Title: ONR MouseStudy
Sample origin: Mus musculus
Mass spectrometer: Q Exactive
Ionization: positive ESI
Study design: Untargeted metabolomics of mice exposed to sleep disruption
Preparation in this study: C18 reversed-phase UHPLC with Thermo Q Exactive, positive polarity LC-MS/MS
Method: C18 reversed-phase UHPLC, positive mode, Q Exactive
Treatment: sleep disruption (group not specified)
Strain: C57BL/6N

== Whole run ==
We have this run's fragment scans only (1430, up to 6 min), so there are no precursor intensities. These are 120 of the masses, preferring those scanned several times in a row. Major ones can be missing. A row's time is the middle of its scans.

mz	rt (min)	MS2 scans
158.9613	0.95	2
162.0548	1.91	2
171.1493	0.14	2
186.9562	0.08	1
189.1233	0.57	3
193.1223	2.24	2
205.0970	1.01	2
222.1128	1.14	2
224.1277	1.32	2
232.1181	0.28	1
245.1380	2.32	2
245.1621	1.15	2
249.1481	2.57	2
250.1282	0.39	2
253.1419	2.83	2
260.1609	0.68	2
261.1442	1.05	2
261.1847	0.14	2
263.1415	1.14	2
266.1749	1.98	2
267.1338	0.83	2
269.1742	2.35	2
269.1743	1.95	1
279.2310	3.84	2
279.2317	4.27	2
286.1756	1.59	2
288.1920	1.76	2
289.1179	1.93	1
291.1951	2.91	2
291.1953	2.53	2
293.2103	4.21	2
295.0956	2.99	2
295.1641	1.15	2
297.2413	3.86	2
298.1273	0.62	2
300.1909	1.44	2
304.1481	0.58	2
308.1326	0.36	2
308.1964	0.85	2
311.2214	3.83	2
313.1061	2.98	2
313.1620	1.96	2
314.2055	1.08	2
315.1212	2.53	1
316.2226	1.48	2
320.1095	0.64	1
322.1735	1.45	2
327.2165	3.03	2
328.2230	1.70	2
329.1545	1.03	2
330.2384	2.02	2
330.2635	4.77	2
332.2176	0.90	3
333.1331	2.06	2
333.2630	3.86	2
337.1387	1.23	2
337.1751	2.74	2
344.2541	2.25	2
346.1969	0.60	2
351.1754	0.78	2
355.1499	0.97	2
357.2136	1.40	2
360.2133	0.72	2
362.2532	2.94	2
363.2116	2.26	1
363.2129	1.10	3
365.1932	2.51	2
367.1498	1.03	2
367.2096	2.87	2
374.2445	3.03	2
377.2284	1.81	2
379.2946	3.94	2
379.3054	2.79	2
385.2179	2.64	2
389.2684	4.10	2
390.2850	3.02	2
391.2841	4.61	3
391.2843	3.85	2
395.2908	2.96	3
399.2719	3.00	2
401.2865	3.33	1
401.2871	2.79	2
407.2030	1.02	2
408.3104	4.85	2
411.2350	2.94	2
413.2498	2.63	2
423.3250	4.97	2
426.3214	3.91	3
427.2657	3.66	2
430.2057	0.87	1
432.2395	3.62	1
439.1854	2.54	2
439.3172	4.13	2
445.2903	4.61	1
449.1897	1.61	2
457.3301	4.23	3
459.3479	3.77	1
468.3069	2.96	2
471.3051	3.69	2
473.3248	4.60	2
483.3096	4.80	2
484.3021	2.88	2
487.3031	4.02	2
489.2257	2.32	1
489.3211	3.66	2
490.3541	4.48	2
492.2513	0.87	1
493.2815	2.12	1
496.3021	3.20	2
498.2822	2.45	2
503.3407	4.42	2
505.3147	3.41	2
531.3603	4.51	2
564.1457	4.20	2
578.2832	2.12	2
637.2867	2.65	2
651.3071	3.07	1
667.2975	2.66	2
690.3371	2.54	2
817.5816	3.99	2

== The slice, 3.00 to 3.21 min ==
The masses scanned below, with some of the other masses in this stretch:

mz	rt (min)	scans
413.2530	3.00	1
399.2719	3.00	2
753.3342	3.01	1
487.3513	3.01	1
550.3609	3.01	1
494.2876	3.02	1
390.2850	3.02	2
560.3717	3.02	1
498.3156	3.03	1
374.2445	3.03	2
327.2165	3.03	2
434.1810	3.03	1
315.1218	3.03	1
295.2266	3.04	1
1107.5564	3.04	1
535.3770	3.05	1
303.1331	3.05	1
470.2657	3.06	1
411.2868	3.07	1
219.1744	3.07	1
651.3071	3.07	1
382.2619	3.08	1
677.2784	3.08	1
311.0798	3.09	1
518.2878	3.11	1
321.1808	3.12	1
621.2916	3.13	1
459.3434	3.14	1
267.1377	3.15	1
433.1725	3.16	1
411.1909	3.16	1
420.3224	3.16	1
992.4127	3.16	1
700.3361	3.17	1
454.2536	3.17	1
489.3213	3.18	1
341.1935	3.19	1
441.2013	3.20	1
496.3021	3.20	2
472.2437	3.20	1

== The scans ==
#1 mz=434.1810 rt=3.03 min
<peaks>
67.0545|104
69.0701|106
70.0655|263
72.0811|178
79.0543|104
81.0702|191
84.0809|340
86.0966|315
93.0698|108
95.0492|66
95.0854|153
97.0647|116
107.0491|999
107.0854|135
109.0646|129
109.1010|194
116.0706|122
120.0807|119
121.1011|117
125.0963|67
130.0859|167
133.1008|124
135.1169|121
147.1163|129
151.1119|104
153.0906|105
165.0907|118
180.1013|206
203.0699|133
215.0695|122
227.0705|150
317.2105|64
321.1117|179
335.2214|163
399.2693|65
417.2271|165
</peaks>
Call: Best ion formula, uncertain: C22H28NO8+. A better scan would help confirm this.
Peak assignments:
321.1117: C20H17O4+
227.0705: C14H11O3+
215.0695: C13H11O3+
203.0699: C12H11O3+
180.1013: C10H14NO2+
165.0907: C10H13O2+
153.0906: C9H13O2+
151.1119: C10H15O+
147.1163: C11H15+
135.1169: C10H15+
133.1008: C10H13+
125.0963: C8H13O+
109.1010: C8H13+
109.0646: C7H9O+
107.0854: C8H11+
107.0491: C7H7O+
97.0647: C6H9O+
95.0854: C7H11+
95.0492: C6H7O+
93.0698: C7H9+
81.0702: C6H9+
79.0543: C6H7+
69.0701: C5H9+
67.0545: C5H7+

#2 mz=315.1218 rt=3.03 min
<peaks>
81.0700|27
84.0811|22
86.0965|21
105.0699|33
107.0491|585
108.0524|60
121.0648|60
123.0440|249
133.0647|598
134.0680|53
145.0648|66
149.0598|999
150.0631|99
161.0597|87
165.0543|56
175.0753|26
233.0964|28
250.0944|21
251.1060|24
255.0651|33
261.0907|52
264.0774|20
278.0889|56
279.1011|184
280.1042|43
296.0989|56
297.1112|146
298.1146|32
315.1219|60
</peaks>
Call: Likely formula C18H18O5 ([M+H]+, ion C18H19O5+). Likely class: Furanoid lignans.
Structure candidates for C18H18O5 [M+H]+, most likely first:
4-Hydroxyenterolactone, O=C1OCC(Cc2cccc(O)c2)C1Cc1ccc(O)c(O)c1 0.23
4'-Hydroxyenterolactone, O=C1OCC(Cc2ccc(O)c(O)c2)C1Cc1cccc(O)c1 0.20
5-Hydroxyenterolactone, O=C1OCC(Cc2cccc(O)c2)C1Cc1cc(O)cc(O)c1 0.06
2'-Hydroxyenterolactone, O=C1OCC(Cc2cccc(O)c2O)C1Cc1cccc(O)c1 0.05
not listed 0.46
Peak assignments:
315.1219: C18H19O5+ precursor
297.1112: C18H17O4+ (H2O lost)
279.1011: C18H15O3+ (2 H2O lost)
261.0907: C18H13O2+ (3 H2O lost)
165.0543: C9H9O3+
161.0597: C10H9O2+
149.0598: C9H9O2+
145.0648: C10H9O+
133.0647: C9H9O+
123.0440: C7H7O2+
121.0648: C8H9O+
107.0491: C7H7O+

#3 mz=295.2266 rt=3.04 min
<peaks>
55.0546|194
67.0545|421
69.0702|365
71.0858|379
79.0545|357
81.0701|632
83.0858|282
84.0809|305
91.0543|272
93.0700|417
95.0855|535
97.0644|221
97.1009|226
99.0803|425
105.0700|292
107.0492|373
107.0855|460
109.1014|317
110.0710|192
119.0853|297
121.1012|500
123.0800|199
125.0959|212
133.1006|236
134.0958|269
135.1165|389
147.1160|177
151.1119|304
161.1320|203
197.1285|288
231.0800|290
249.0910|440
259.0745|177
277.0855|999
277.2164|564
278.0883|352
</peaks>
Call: Losses from the precursor: H2O to 277.2164. Small ions: 161.1320 C12H17+, 151.1119 C10H15O+, 147.1160 C11H15+, 135.1165 C10H15+, 133.1006 C10H13+, 119.0853 C9H11+, 109.1014 C8H13+, 107.0855 C8H11+, 107.0492 C7H7O+, 105.0700 C8H9+, 97.1009 C7H13+, 95.0855 C7H11+, 93.0700 C7H9+, 91.0543 C7H7+, 84.0809 C5H10N+, 83.0858 C6H11+, 81.0701 C6H9+, 79.0545 C6H7+, 71.0858 C5H11+, 69.0702 C5H9+, 67.0545 C5H7+, 55.0546 C4H7+. Often a marker: 91.0543 (benzyl or tropylium), 84.0809 (lysine or pipecolate immonium); isomers are possible. No confident formula. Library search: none.

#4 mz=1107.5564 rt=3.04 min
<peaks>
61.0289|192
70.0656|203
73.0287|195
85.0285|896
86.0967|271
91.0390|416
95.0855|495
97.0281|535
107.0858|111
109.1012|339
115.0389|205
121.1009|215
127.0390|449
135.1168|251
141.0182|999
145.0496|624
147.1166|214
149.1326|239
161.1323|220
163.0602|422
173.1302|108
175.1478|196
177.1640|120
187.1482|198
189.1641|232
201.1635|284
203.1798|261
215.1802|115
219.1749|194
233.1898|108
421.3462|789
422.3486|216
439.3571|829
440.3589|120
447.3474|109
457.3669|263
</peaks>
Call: Small ions: 161.1323 C12H17+, 149.1326 C11H17+, 147.1166 C11H15+, 135.1168 C10H15+, 127.0390 C6H7O3+, 115.0389 C5H7O3+, 109.1012 C8H13+, 107.0858 C8H11+, 95.0855 C7H11+, 91.0390 C3H7O3+, 86.0967 C5H12N+, 85.0285 C4H5O2+, 73.0287 C3H5O2+, 70.0656 C4H8N+, 61.0289 C2H5O2+. Often a marker: 86.0967 (leucine or isoleucine immonium), 70.0656 (proline immonium); isomers are possible. No confident formula. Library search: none.

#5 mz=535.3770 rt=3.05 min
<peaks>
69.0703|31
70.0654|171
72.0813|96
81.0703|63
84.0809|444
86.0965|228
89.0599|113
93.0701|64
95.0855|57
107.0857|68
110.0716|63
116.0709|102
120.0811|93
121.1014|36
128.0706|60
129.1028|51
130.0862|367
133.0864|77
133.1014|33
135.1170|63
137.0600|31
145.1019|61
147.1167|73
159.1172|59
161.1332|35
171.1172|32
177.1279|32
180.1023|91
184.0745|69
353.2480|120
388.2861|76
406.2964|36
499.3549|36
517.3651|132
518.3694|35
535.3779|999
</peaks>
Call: Losses from the precursor: H2O to 517.3651. Small ions: 171.1172 C13H15+, 161.1332 C12H17+, 159.1172 C12H15+, 147.1167 C11H15+, 145.1019 C11H13+, 135.1170 C10H15+, 133.1014 C10H13+, 133.0864 C6H13O3+, 129.1028 C6H13N2O+, 128.0706 C6H10NO2+, 120.0811 C8H10N+, 116.0709 C5H10NO2+, 107.0857 C8H11+, 95.0855 C7H11+, 93.0701 C7H9+, 89.0599 C4H9O2+, 86.0965 C5H12N+, 84.0809 C5H10N+, 81.0703 C6H9+, 72.0813 C4H10N+, 70.0654 C4H8N+, 69.0703 C5H9+. Often a marker: 133.0864 (polyethylene glycol unit), 120.0811 (phenylalanine immonium), 89.0599 (polyethylene glycol unit); isomers are possible. No confident formula. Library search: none.

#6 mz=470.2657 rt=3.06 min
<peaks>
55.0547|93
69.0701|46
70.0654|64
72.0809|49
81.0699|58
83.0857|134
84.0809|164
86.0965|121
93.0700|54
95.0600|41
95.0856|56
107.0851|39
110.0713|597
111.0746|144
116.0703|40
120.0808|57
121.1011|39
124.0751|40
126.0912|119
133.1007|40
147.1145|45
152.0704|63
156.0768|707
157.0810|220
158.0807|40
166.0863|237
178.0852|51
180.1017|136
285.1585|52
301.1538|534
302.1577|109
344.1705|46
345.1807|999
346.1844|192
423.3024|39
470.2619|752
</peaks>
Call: Small ions: 120.0808 C8H10N+, 95.0856 C7H11+, 93.0700 C7H9+, 86.0965 C5H12N+, 84.0809 C5H10N+, 83.0857 C6H11+, 81.0699 C6H9+, 70.0654 C4H8N+, 55.0547 C4H7+. Often a marker: 84.0809 (lysine or pipecolate immonium); isomers are possible. No confident formula. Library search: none.

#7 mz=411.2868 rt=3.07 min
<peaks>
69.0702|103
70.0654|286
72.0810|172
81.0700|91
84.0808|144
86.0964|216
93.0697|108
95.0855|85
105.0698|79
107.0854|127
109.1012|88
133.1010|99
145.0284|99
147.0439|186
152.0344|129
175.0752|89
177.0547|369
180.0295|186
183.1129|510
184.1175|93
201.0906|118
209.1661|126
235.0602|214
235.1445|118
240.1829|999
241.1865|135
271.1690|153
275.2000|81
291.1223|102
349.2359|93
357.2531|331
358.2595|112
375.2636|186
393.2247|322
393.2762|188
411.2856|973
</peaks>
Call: Losses from the precursor: H2O to 393.2762. Small ions: 133.1010 C10H13+, 109.1012 C8H13+, 107.0854 C8H11+, 105.0698 C8H9+, 95.0855 C7H11+, 93.0697 C7H9+, 86.0964 C5H12N+, 84.0808 C5H10N+, 81.0700 C6H9+, 72.0810 C4H10N+, 70.0654 C4H8N+, 69.0702 C5H9+. Often a marker: 86.0964 (leucine or isoleucine immonium), 70.0654 (proline immonium); isomers are possible. No confident formula. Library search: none.

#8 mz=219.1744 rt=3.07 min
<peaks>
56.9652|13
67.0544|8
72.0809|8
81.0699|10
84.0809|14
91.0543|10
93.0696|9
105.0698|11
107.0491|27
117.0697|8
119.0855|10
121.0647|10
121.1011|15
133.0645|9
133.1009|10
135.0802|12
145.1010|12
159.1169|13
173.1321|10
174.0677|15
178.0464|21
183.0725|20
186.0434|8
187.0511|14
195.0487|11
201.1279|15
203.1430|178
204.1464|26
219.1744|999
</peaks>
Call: Best ion formula, uncertain: C15H23O+.
Structure candidates for C15H22O [M+H]+, most likely first:
3,5-Di-tert-butylbenzaldehyde, CC(C)(C)c1cc(C=O)cc(C(C)(C)C)c1 0.38
not listed 0.62
Peak assignments:
219.1744: C15H23O+ precursor
203.1430: C14H19O+ (CH4 lost)
173.1321: C13H17+ (C2H6O lost)
159.1169: C12H15+ (C3H8O lost)
145.1010: C11H13+ (C4H10O lost)
135.0802: C9H11O+ (C6H12 lost)
133.1009: C10H13+ (C5H10O lost)
133.0645: C9H9O+ (C6H14 lost)
121.0647: C8H9O+ (C7H14 lost)
119.0855: C9H11+
117.0697: C9H9+
107.0491: C7H7O+
105.0698: C8H9+
93.0696: C7H9+
91.0543: C7H7+
81.0699: C6H9+
67.0544: C5H7+

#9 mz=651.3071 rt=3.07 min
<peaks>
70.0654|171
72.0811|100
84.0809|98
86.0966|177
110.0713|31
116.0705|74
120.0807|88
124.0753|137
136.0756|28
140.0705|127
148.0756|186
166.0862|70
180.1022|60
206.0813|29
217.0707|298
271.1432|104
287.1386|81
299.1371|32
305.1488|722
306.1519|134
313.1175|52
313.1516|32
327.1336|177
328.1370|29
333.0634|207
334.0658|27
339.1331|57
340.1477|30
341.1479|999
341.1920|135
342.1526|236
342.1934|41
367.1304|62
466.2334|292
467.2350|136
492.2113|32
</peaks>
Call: Small ions: 120.0807 C8H10N+, 116.0705 C5H10NO2+, 86.0966 C5H12N+, 84.0809 C5H10N+, 72.0811 C4H10N+, 70.0654 C4H8N+. Often a marker: 86.0966 (leucine or isoleucine immonium), 70.0654 (proline immonium); isomers are possible. No confident formula. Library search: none.

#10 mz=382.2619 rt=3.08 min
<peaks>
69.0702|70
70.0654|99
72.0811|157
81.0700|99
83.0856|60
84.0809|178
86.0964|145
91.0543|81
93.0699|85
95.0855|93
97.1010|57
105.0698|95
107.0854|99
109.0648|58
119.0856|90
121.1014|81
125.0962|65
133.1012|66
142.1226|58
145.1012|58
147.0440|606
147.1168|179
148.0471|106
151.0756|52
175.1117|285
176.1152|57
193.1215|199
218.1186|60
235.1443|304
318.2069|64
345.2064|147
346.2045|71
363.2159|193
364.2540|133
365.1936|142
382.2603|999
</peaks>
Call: Small ions: 147.1168 C11H15+, 145.1012 C11H13+, 133.1012 C10H13+, 125.0962 C8H13O+, 119.0856 C9H11+, 107.0854 C8H11+, 105.0698 C8H9+, 97.1010 C7H13+, 95.0855 C7H11+, 93.0699 C7H9+, 91.0543 C7H7+, 86.0964 C5H12N+, 84.0809 C5H10N+, 83.0856 C6H11+, 81.0700 C6H9+, 72.0811 C4H10N+, 70.0654 C4H8N+, 69.0702 C5H9+. Often a marker: 86.0964 (leucine or isoleucine immonium), 84.0809 (lysine or pipecolate immonium), 70.0654 (proline immonium); isomers are possible. No confident formula. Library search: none.

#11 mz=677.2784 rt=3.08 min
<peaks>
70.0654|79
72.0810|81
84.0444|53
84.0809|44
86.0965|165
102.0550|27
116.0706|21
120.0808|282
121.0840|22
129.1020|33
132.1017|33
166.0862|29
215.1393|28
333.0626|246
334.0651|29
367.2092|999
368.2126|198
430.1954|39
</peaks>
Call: Small ions: 120.0808 C8H10N+, 86.0965 C5H12N+, 84.0444 C4H6NO+, 72.0810 C4H10N+, 70.0654 C4H8N+. Often a marker: 120.0808 (phenylalanine immonium), 86.0965 (leucine or isoleucine immonium); isomers are possible. No confident formula. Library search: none.

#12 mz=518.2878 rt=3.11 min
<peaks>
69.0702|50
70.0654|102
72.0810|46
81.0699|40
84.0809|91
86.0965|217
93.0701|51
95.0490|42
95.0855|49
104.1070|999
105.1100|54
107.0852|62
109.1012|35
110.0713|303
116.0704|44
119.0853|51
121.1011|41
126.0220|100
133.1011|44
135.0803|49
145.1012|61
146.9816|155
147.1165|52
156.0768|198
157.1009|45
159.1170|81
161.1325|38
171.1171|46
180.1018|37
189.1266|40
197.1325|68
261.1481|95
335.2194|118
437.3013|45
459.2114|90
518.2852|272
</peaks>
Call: Small ions: 159.1170 C12H15+, 147.1165 C11H15+, 145.1012 C11H13+, 119.0853 C9H11+, 107.0852 C8H11+, 104.1070 C5H14NO+, 93.0701 C7H9+, 86.0965 C5H12N+, 84.0809 C5H10N+, 70.0654 C4H8N+. Often a marker: 104.1070 (choline), 86.0965 (leucine or isoleucine immonium); isomers are possible. No confident formula. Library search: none.

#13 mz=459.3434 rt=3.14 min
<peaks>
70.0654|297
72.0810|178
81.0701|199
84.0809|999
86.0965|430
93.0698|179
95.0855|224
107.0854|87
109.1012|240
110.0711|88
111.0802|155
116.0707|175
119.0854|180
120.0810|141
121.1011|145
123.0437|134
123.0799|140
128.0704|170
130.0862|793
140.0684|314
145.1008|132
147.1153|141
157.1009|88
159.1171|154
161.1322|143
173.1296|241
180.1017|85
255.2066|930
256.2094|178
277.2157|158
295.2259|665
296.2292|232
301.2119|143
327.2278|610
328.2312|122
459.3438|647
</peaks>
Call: Likely formula C24H46N2O6 ([M+H]+, ion C24H47N2O6+).
Peak assignments:
459.3438: C24H47N2O6+ precursor
327.2278: C17H31N2O4+
301.2119: C15H29N2O4+
295.2259: C18H31O3+
255.2066: C14H27N2O2+
180.1017: C10H14NO2+
161.1322: C12H17+
159.1171: C12H15+
157.1009: C12H13+
145.1008: C11H13+
130.0862: C6H12NO2+
128.0704: C6H10NO2+
123.0799: C8H11O+
123.0437: C7H7O2+
120.0810: C8H10N+
119.0854: C9H11+
116.0707: C5H10NO2+
111.0802: C7H11O+
109.1012: C8H13+
107.0854: C8H11+
95.0855: C7H11+
93.0698: C7H9+
86.0965: C5H12N+
84.0809: C5H10N+
81.0701: C6H9+
72.0810: C4H10N+
70.0654: C4H8N+

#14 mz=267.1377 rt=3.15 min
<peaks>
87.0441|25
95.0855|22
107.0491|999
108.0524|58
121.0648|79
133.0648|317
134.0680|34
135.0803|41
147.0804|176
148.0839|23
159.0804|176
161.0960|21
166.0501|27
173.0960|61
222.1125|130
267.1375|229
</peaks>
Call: Likely formula C18H18O2 ([M+H]+, ion C18H19O2+).
Structure candidates for C18H18O2 [M+H]+, most likely first:
4b,5,6,10b,11,12-hexahydrochrysene-2,8-diol, Oc1ccc2c(c1)CCC1c3ccc(O)cc3CCC21 0.08
Oc1ccc2c(c1)CCC1(C2)Cc2ccc(O)cc2C1 0.05
Oc1ccc2c(c1)CC1(CC2)Cc2ccc(O)cc2C1 0.04
not listed 0.83
Peak assignments:
267.1375: C18H19O2+ precursor
173.0960: C12H13O+ (C6H6O lost)
159.0804: C11H11O+
147.0804: C10H11O+
135.0803: C9H11O+
133.0648: C9H9O+
121.0648: C8H9O+
107.0491: C7H7O+

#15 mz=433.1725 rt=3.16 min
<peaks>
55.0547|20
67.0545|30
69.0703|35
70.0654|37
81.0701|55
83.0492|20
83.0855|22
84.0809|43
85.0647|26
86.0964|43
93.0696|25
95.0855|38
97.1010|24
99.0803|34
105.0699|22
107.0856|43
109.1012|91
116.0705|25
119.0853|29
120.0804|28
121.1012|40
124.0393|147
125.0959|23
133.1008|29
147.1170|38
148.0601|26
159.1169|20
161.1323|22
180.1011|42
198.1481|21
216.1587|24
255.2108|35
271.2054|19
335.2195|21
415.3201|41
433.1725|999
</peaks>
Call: [M+Na]+ of C23H26N2O5; best candidate, uncertain: COc1cc(C=CC(=O)NCCCCNC(=O)C=Cc2ccc(O)cc2)ccc1O. Likely class: Cinnamic acids and derivatives. This ion alone may not settle the call.
Peak assignments:
433.1725: C23H26N2NaO5+ precursor
198.1481: C11H20NO2+
180.1011: C10H14NO2+
161.1323: C12H17+
159.1169: C12H15+
148.0601: C5H10NO4+
147.1170: C11H15+
133.1008: C10H13+
125.0959: C8H13O+
124.0393: C6H6NO2+
120.0804: C8H10N+
119.0853: C9H11+
116.0705: C5H10NO2+
109.1012: C8H13+
107.0856: C8H11+
105.0699: C8H9+
99.0803: C6H11O+
97.1010: C7H13+
95.0855: C7H11+
93.0696: C7H9+
86.0964: C5H12N+
85.0647: C5H9O+
84.0809: C5H10N+
83.0855: C6H11+
83.0492: C5H7O+
81.0701: C6H9+
70.0654: C4H8N+
69.0703: C5H9+
67.0545: C5H7+
55.0547: C4H7+

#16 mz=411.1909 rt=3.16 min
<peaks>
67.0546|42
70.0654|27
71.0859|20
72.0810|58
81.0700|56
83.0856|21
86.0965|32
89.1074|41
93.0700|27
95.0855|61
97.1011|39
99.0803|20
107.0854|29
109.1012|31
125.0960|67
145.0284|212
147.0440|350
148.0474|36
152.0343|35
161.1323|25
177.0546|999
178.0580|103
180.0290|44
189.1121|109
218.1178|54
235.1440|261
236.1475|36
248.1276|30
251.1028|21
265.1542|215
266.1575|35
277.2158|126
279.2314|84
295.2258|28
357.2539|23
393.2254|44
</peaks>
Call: Comes out with scan 15, and the two masses fit one molecule, C23H26N2O5, as [M+Na]+ there and [M+H]+ here. Likely COc1cc(C=CC(=O)NCCCCNC(=O)C=Cc2ccc(O)cc2)ccc1O (C23H26N2O5, [M+H]+).
Structure candidates for C23H26N2O5 [M+H]+, most likely first:
COc1cc(C=CC(=O)NCCCCNC(=O)C=Cc2ccc(O)cc2)ccc1O 0.71
Coumaroyl feruloylputrescine, COc1cc(C=CC(=O)N(CCCCN)C(=O)C=Cc2ccc(O)cc2)ccc1O 0.04
not listed 0.25
Peak assignments:
265.1542: C14H21N2O3+
235.1440: C13H19N2O2+
218.1178: C13H16NO2+
189.1121: C9H17O4+
180.0290: C8H6NO4+
177.0546: C10H9O3+ feruloyl acylium
147.0440: C9H7O2+ coumaroyl acylium
145.0284: C9H5O2+
125.0960: C8H13O+
95.0855: C7H11+
89.1074: C4H13N2+
81.0700: C6H9+
72.0810: C4H10N+
67.0546: C5H7+

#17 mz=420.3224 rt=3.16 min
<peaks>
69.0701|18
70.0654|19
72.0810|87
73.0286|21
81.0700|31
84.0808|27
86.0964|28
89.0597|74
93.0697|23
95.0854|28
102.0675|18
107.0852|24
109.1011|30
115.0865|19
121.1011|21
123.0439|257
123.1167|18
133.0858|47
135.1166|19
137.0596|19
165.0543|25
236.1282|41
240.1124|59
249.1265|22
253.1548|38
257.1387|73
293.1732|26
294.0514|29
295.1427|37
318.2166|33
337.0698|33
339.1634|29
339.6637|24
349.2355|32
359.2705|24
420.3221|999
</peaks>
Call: Small ions: 135.1166 C10H15+, 123.1167 C9H15+, 115.0865 C5H11N2O+, 109.1011 C8H13+, 107.0852 C8H11+, 95.0854 C7H11+, 93.0697 C7H9+, 89.0597 C4H9O2+, 86.0964 C5H12N+, 84.0808 C5H10N+, 81.0700 C6H9+, 73.0286 C3H5O2+, 72.0810 C4H10N+, 70.0654 C4H8N+, 69.0701 C5H9+. Often a marker: 89.0597 (polyethylene glycol unit); isomers are possible. No confident formula. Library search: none.

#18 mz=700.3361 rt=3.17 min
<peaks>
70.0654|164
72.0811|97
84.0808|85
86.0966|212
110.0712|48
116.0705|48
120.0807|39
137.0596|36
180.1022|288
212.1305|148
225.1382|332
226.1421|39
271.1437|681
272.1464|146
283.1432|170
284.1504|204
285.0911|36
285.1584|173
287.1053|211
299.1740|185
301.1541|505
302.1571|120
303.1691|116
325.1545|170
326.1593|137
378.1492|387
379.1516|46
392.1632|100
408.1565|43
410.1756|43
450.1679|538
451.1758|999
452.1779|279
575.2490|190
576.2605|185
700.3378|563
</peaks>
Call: Small ions: 86.0966 C5H12N+, 84.0808 C5H10N+, 72.0811 C4H10N+, 70.0654 C4H8N+. Often a marker: 86.0966 (leucine or isoleucine immonium), 70.0654 (proline immonium); isomers are possible. No confident formula. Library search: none.

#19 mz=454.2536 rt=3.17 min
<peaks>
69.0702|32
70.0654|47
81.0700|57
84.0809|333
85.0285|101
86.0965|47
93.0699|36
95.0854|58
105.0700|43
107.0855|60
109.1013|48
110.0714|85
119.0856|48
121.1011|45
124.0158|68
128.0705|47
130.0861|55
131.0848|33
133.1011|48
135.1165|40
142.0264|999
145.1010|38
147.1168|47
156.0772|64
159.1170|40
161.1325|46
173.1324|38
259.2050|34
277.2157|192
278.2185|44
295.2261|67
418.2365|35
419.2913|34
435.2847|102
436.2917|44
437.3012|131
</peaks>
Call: Small ions: 107.0855 C8H11+, 95.0854 C7H11+, 85.0285 C4H5O2+, 84.0809 C5H10N+, 81.0700 C6H9+. Often a marker: 84.0809 (lysine or pipecolate immonium); isomers are possible. Ranked ion formulas (unconfirmed): C22H36N3O7+ 0.09. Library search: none.

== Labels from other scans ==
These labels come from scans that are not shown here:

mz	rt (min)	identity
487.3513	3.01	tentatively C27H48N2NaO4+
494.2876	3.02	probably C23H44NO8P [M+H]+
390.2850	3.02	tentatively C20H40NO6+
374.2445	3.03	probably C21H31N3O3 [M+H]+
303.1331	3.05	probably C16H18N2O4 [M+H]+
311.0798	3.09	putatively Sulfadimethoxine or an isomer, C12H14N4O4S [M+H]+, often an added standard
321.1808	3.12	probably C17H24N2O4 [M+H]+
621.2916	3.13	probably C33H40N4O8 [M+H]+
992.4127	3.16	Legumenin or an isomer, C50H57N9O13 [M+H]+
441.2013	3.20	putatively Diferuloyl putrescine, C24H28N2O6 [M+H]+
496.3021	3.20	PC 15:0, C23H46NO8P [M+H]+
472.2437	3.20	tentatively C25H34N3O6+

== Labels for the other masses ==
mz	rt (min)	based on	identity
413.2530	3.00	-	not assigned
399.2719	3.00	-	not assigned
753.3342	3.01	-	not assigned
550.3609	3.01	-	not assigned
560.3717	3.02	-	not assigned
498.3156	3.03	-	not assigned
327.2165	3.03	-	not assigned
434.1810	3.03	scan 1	tentatively C22H28NO8+
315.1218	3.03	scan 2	probably C18H18O5 [M+H]+
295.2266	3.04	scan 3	not assigned
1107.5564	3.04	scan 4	not assigned
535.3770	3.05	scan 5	not assigned
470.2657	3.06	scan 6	not assigned
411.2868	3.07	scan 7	not assigned
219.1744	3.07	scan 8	tentatively C15H23O+
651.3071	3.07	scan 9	not assigned
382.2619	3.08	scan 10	not assigned
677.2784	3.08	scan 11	not assigned
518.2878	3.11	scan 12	not assigned
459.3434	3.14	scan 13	probably C24H46N2O6 [M+H]+
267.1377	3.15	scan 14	probably C18H18O2 [M+H]+
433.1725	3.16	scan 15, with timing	probably [M+Na]+ of the molecule that gives 411.1909 (C23H26N2O5)
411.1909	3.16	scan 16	likely COc1cc(C=CC(=O)NCCCCNC(=O)C=Cc2ccc(O)cc2)ccc1O, C23H26N2O5 [M+H]+
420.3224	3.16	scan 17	not assigned
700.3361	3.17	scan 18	not assigned
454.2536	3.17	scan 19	not assigned
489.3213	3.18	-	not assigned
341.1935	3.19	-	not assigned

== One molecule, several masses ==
- At 3.16 min, 2 masses probably come from one molecule, likely COc1cc(C=CC(=O)NCCCCNC(=O)C=Cc2ccc(O)cc2)ccc1O (C23H26N2O5): 411.1909 [M+H]+ and 433.1725 [M+Na]+.